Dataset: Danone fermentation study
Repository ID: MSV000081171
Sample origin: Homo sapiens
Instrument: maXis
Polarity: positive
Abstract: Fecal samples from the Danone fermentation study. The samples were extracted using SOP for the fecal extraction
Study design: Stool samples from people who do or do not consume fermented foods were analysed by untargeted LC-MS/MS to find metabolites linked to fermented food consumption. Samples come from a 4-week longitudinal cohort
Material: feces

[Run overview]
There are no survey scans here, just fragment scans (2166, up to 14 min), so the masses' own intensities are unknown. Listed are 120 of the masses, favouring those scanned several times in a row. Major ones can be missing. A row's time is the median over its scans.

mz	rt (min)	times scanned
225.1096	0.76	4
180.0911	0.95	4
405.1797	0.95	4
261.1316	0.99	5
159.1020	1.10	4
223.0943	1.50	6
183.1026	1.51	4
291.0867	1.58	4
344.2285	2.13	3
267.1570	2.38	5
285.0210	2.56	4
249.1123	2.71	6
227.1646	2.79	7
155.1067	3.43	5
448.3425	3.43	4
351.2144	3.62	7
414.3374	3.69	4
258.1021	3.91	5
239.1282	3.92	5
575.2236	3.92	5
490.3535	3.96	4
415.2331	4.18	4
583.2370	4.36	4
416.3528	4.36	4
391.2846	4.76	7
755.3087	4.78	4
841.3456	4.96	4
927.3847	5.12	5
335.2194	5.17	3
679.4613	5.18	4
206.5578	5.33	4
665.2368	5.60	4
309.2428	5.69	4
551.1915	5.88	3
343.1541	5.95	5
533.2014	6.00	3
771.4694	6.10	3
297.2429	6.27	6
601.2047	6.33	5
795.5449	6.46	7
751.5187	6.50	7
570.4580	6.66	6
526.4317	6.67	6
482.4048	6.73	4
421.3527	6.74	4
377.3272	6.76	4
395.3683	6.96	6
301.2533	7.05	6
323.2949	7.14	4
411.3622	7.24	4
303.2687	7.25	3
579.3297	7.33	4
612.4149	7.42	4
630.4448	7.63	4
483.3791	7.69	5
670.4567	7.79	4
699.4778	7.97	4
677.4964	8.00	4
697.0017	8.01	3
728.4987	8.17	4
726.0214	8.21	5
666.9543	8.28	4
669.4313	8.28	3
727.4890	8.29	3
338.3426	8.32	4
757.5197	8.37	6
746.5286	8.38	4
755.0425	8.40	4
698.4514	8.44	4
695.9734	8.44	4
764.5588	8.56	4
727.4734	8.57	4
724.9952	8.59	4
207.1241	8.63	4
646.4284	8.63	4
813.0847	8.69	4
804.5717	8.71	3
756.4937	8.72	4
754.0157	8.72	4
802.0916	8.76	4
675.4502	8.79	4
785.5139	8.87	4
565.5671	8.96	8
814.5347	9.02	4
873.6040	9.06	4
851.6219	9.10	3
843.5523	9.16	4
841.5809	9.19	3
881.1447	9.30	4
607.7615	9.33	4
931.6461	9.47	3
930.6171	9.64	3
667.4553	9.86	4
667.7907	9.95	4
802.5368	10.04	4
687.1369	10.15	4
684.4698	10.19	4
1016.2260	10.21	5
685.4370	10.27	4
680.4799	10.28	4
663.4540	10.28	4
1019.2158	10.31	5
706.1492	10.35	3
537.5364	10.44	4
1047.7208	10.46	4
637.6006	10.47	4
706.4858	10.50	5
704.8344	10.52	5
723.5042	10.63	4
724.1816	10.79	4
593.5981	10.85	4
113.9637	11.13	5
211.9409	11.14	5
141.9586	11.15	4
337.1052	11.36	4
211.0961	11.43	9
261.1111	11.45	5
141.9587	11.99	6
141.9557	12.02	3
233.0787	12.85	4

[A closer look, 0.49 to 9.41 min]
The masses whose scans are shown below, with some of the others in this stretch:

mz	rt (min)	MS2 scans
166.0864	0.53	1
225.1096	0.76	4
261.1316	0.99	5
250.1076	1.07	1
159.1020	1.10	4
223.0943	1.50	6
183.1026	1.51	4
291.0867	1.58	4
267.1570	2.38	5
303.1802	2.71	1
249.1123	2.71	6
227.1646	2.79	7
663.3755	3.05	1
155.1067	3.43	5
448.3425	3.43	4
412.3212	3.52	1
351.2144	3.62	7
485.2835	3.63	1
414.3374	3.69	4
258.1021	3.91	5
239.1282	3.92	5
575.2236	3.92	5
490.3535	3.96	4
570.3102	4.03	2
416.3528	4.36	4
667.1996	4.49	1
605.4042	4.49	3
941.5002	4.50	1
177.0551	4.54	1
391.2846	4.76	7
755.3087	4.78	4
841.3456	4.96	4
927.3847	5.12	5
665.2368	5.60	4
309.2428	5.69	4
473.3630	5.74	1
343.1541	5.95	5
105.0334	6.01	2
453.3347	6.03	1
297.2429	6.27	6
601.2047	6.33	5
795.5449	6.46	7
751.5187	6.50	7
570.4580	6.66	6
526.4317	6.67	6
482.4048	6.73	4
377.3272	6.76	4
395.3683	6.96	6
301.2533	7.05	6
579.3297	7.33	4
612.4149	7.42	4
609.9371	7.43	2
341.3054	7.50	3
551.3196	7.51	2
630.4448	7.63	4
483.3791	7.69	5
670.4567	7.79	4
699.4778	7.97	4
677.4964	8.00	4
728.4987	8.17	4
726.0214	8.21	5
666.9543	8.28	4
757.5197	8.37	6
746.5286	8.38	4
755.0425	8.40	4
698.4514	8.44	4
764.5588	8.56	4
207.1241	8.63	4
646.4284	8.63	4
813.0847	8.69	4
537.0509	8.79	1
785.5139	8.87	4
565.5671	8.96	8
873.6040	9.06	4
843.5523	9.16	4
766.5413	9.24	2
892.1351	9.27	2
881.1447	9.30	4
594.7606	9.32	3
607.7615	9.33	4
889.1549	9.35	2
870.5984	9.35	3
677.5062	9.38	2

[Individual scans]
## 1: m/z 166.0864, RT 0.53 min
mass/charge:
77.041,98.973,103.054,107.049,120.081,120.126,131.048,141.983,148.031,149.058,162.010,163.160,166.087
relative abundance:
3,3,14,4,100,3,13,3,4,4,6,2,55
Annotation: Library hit: Phenylalanine; C9H11NO2; [M+H]+; NC(Cc1ccccc1)C(=O)O.
Peak formulas, by exact mass:
  m/z 166.087 precursor
  m/z 120.081 C8H10N+ (CH2O2 lost)
  m/z 107.049 C7H7O+ (C2H5NO lost)
  m/z 103.054 C8H7+ (CH5NO2 lost)

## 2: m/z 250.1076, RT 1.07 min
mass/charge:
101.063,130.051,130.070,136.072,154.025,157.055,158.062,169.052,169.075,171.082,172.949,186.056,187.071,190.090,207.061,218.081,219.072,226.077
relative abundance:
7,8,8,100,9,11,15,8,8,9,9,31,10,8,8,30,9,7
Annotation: C13H16NO4+; most likely C13H15NO4 as [M+H]+. No structure assigned. (p = 0.70).
Peak formulas, by exact mass:
  m/z 218.081 C12H12NO3+ (CH4O lost)
Possible structures for C13H15NO4 [M+H]+ (probability):
  semecarpifoline, COCc1c(OC)c2ccc(OC)cc2[nH]c1=O, p=0.11
  COCc1c(C(=O)OC)c2cc(O)ccc2n1C, p=0.04
  4-(2,2-dimethoxyethylamino)chromen-2-one, COC(CNc1cc(=O)oc2ccccc12)OC, p=0.04
  none of these, p=0.81

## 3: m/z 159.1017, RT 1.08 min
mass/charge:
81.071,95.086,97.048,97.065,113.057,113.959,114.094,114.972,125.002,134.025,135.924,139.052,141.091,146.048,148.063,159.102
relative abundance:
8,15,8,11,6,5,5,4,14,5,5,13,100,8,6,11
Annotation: C8H15O3+; most likely C8H14O3 as [M+H]+. No structure assigned. (p = 0.95).
Peak formulas, by exact mass:
  m/z 159.102 precursor
  m/z 141.091 C8H13O2+ (H2O lost)
  m/z 97.065 C6H9O+ (C2H6O2 lost)
  m/z 95.086 C7H11+ (CH2O2 + H2O lost)

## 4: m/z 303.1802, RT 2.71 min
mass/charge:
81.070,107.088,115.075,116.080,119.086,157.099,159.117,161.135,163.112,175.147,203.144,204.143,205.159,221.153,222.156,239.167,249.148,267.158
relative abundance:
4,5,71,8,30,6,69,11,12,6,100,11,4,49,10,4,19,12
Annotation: C15H27O6+; most likely C15H26O6 as [M+H]+. No structure assigned. (p = 0.85). Likely class: Prenol lipids.
Peak formulas, by exact mass:
  m/z 267.158 C15H23O4+ (2 H2O lost)
  m/z 249.148 C15H21O3+ (3 H2O lost)
  m/z 221.153 C14H21O2+
  m/z 205.159 C14H21O+
  m/z 203.144 C14H19O+
  m/z 163.112 C11H15O+
  m/z 159.117 C12H15+
  m/z 119.086 C9H11+
  m/z 115.075 C6H11O2+
  m/z 81.070 C6H9+

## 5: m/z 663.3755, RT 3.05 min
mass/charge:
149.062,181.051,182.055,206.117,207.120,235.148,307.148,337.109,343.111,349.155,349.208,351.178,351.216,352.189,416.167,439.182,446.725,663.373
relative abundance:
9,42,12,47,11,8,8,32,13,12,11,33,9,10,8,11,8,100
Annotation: Best ion formula, uncertain: C37H51N4O7+. This scan alone may not settle the call. (p = 0.62).
Peak formulas, by exact mass:
  m/z 663.373 precursor
  m/z 416.167 C20H24N4O6+•
  m/z 349.208 C14H29N4O6+
  m/z 349.155 C21H21N2O3+
  m/z 343.111 C26H15O+
  m/z 337.109 C21H13N4O+
  m/z 307.148 C24H19+
  m/z 235.148 C18H19+
  m/z 206.117 C12H16NO2+

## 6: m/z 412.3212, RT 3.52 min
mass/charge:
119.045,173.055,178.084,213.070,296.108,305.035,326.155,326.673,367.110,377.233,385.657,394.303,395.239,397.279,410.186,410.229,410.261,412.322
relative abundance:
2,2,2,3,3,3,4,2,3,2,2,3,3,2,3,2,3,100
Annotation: Best ion formula, uncertain: C27H42NO2+.

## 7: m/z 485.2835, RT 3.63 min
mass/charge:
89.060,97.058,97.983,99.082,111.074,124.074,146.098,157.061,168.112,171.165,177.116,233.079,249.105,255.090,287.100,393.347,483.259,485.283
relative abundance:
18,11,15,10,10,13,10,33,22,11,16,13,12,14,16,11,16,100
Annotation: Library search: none. No formula scored well. Fragments with one fitting formula: 168.112 C8H14N3O+, 89.060 C4H9O2+. Possible markers: 89.060 (polyethylene glycol unit).

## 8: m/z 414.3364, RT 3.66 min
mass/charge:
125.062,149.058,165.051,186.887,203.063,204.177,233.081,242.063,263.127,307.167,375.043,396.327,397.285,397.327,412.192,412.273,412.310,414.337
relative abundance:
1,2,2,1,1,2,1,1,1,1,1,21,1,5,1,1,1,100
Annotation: The ion is C27H44NO2+. (p = 0.93).
Peak formulas, by exact mass:
  m/z 414.337 precursor
  m/z 396.327 C27H42NO+ (H2O lost)
Possible structures for C27H43NO2 [M+H]+ (probability):
  CC(C)CCCC(C)C1CCC2C3CC(=O)C4=CNC(=O)CCC4(C)C3CCC12C, p=0.05
  CC1CCC2N(C1)CC1C3CC4C(CC=C5CC(O)CCC54C)C3CCC1C2(C)O, p=0.04
  Etioline, CC1CCC(C(C)C2C(O)CC3C4CC=C5CC(O)CCC5(C)C4CCC32C)=NC1, p=0.03
  none of these, p=0.88

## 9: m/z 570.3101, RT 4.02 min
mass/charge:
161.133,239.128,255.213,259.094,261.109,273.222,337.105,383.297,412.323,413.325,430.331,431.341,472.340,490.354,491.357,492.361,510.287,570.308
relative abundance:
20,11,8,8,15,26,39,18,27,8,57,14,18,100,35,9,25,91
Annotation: C29H48NO8S+; most likely C29H47NO8S as [M+H]+. No structure assigned. (p = 0.91). Likely class: Steroids and steroid derivatives.
Peak formulas, by exact mass:
  m/z 570.308 precursor
  m/z 510.287 C27H44NO6S+ (C2H4O2 lost)
  m/z 490.354 C29H48NO5+ (SO3 lost)
  m/z 472.340 C29H46NO4+ (H2O4S lost)
  m/z 431.341 C27H45NO3+•
  m/z 430.331 C27H44NO3+
  m/z 383.297 C23H43O2S+
  m/z 273.222 C19H29O+
  m/z 255.213 C16H31S+
  m/z 239.128 C13H19O4+
  m/z 161.133 C12H17+

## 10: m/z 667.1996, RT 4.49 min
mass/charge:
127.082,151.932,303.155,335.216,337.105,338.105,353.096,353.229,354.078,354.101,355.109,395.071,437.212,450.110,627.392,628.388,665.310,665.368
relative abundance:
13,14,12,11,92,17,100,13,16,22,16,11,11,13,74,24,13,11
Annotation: Best ion formula, uncertain: C32H36NaO14+. (p = 0.83).
Peak formulas, by exact mass:
  m/z 450.110 C19H23NaO11+•
  m/z 395.071 C19H16NaO8+
  m/z 303.155 C16H24NaO4+

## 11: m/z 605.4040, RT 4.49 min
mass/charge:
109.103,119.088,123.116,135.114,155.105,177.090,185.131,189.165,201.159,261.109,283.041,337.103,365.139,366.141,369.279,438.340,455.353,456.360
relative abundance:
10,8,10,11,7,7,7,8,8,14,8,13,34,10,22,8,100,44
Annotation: The ion is C35H57O8+. (p = 0.96).
Peak formulas, by exact mass:
  m/z 456.360 C30H48O3+•
  m/z 455.353 C30H47O3+
  m/z 369.279 C25H37O2+

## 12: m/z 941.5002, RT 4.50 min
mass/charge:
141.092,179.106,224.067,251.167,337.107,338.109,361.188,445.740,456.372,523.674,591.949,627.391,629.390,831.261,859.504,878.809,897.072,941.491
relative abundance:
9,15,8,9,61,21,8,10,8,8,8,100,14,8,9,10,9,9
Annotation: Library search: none. No formula scored well. Fragments with one fitting formula: 141.092 C8H13O2+.

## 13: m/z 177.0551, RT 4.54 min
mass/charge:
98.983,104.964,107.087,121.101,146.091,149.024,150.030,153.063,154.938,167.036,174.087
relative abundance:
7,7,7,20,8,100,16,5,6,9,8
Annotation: The ion is C10H9O3+. (p = 0.99).
Peak formulas, by exact mass:
  m/z 150.030 C8H6O3+•
  m/z 149.024 C8H5O3+ (C2H4 lost)
Possible structures for C10H10O4 [M+H-H2O]+ (probability):
  Monoethyl phthalate, CCOC(=O)c1ccccc1C(=O)O, p=0.42
  none of these, p=0.58

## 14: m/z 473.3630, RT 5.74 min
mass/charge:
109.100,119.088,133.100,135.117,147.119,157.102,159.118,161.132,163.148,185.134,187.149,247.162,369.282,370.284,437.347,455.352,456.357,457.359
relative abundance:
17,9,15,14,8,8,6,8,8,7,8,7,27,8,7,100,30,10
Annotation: The ion is C30H49O4+. (p = 1.00).
Peak formulas, by exact mass:
  m/z 455.352 C30H47O3+ (H2O lost)
  m/z 187.149 C14H19+
  m/z 163.148 C12H19+
  m/z 161.132 C12H17+
  m/z 135.117 C10H15+
  m/z 133.100 C10H13+

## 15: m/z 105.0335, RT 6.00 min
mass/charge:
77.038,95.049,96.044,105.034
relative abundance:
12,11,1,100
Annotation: The ion is C7H5O+. (p = 0.98).
Peak formulas, by exact mass:
  m/z 105.034 precursor
  m/z 77.038 C6H5+ (CO lost)
Possible structures for C7H4O [M+H]+ (probability):
  bicyclo[3.1.0]hexa-1,3,5-triene-2-carbaldehyde, O=Cc1ccc2cc1-2, p=0.14
  bicyclo[2.2.1]hepta-1(6),3,5-trien-2-one, O=C1C=C2C=C=C1C2, p=0.07
  C=C1C=C=C=CC1=O, p=0.07
  bicyclo[3.2.0]hepta-1,4,6-trien-3-one, O=c1cc2ccc-2c1, p=0.04
  none of these, p=0.68

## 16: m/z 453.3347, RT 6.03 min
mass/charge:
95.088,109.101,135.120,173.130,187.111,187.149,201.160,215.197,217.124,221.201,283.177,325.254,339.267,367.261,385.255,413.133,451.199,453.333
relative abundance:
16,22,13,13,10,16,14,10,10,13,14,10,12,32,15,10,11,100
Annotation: Best ion formula, uncertain: C30H45O3+.

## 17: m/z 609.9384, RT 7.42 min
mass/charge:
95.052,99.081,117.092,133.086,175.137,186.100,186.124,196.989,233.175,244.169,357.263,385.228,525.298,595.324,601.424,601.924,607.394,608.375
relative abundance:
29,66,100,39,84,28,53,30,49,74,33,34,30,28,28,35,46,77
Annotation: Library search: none. No formula scored well. Fragments with one fitting formula: 133.086 C6H13O3+, 99.081 C6H11O+. Possible markers: 133.086 (polyethylene glycol unit).

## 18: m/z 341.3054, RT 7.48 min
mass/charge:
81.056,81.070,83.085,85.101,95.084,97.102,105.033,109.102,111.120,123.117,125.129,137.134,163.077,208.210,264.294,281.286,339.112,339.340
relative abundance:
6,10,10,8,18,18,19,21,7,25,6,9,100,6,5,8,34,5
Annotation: The ion is C21H41O3+. This scan alone may not settle the call.

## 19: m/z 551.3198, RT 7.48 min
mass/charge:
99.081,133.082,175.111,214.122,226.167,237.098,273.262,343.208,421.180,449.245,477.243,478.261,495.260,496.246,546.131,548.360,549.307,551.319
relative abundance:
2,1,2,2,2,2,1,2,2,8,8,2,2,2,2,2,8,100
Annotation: Best ion formula, uncertain: C28H48NaO9+. Another ion of the same compound would help confirm this.

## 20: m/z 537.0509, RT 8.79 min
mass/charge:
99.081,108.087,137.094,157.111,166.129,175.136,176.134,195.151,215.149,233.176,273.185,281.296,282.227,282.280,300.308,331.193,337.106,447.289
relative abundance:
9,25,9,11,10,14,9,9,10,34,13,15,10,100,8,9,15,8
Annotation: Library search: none. No formula scored well. Fragments with one fitting formula: 99.081 C6H11O+.

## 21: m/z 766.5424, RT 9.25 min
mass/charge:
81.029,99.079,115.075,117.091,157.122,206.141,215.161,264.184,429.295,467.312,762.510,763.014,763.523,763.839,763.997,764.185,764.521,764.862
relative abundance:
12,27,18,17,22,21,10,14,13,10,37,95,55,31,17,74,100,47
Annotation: Best ion formula, uncertain: C43H77NO8P+. This scan alone may not settle the call. Much of the strong signal is not assigned to this ion.

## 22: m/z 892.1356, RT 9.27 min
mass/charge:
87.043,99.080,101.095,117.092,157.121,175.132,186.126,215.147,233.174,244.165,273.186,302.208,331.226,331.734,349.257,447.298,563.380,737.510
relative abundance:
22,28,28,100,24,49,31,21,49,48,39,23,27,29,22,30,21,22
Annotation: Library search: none. No formula scored well. Fragments with one fitting formula: 117.092 C6H13O2+, 87.043 C4H7O2+.

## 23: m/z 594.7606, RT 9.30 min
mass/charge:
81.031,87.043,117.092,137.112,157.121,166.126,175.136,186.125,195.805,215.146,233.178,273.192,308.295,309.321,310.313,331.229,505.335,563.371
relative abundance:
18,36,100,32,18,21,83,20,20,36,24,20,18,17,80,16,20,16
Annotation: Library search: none. No formula scored well. Fragments with one fitting formula: 87.043 C4H7O2+.

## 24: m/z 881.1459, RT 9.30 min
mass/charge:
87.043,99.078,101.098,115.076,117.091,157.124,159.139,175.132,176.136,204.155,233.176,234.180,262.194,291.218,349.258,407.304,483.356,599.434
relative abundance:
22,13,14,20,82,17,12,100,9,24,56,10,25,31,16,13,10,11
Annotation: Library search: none. No formula scored well. Fragments with one fitting formula: 117.091 C6H13O2+, 115.076 C6H11O2+, 87.043 C4H7O2+.

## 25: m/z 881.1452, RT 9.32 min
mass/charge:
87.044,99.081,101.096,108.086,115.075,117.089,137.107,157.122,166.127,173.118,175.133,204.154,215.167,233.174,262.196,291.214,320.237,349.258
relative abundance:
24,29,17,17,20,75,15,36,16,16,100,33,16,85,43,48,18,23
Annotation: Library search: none. No formula scored well. Fragments with one fitting formula: 157.122 C9H17O2+, 137.107 C8H13N2+, 101.096 C6H13O+, 99.081 C6H11O+, 87.044 C4H7O2+.

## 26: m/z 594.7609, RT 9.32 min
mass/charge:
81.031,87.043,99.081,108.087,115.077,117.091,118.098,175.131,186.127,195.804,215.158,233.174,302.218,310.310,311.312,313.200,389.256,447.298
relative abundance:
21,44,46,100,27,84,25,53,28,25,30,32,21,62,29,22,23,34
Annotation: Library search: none. No formula scored well. Fragments with one fitting formula: 118.098 C4H12N3O+, 87.043 C4H7O2+.

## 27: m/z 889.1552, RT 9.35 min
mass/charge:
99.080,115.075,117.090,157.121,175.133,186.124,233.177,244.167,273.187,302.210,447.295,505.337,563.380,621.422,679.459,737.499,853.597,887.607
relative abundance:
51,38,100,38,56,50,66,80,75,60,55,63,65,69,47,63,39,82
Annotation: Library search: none. No formula scored well.

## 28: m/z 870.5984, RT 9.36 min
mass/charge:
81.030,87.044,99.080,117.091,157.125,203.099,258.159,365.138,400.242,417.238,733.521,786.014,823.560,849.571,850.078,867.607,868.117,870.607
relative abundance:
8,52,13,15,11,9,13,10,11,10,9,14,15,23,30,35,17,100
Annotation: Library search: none. No formula scored well. Fragments with one fitting formula: 117.091 C6H13O2+, 87.044 C4H7O2+.

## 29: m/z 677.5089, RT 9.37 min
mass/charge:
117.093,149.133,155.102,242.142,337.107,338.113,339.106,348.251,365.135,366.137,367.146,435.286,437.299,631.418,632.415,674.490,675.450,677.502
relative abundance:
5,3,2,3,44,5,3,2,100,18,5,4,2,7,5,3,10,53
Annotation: Best ion formula, uncertain: C37H70N2NaO7+. This scan alone may not settle the call.

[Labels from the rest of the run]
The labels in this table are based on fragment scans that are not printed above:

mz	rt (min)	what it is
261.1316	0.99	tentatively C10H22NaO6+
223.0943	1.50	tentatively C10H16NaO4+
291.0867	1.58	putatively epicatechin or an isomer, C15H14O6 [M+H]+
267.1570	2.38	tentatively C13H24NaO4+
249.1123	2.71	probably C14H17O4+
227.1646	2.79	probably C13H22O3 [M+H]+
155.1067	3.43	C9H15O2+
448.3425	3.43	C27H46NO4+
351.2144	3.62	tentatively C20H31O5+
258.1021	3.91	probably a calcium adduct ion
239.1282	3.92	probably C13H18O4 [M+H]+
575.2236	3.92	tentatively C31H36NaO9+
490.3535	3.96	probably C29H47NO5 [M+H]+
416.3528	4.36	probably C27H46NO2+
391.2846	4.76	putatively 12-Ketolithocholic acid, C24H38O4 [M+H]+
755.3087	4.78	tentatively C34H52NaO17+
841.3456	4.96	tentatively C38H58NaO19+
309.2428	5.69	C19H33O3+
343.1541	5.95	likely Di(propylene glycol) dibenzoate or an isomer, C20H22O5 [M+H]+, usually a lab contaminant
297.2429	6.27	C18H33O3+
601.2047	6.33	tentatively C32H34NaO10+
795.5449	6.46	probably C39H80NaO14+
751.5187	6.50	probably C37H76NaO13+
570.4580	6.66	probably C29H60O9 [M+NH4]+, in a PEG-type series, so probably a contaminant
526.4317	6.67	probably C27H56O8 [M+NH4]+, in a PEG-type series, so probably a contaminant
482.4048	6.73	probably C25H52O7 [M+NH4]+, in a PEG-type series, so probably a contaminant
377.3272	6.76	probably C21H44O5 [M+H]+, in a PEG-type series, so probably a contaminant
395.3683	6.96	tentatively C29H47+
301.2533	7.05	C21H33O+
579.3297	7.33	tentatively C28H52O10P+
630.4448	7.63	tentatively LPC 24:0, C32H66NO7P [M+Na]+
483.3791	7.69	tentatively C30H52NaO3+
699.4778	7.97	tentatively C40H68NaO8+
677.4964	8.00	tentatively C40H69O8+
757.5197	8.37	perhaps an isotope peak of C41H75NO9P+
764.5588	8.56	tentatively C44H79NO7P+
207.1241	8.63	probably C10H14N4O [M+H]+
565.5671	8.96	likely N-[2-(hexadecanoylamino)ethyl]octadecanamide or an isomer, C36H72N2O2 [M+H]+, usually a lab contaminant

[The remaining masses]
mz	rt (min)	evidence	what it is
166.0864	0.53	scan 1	putatively Phenylalanine, C9H11NO2 [M+H]+
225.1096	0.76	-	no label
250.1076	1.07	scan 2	probably C13H15NO4 [M+H]+
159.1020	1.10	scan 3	probably C8H14O3 [M+H]+
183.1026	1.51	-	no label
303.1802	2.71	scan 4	probably C15H26O6 [M+H]+
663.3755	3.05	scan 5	tentatively C37H51N4O7+
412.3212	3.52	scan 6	tentatively C27H42NO2+
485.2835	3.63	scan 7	no label
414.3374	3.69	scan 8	C27H44NO2+
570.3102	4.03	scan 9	probably C29H47NO8S [M+H]+
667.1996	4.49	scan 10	tentatively C32H36NaO14+
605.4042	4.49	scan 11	C35H57O8+
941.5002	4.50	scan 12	no label
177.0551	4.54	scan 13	C10H9O3+
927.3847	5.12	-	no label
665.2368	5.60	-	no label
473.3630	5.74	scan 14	C30H49O4+
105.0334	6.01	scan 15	C7H5O+
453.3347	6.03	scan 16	tentatively C30H45O3+
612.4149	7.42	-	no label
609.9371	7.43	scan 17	no label
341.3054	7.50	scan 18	probably C21H41O3+
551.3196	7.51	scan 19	tentatively C28H48NaO9+
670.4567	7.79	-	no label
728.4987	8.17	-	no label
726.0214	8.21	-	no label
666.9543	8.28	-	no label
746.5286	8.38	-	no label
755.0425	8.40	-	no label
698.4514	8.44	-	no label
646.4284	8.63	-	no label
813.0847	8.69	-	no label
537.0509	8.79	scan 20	no label
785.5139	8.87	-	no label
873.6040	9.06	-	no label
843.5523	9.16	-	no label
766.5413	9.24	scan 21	tentatively C43H77NO8P+ (the spectrum may be mixed)
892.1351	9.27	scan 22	no label
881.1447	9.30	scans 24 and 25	no label
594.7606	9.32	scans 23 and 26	no label
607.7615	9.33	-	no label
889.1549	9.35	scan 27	no label
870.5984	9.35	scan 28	no label
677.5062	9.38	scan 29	tentatively C37H70N2NaO7+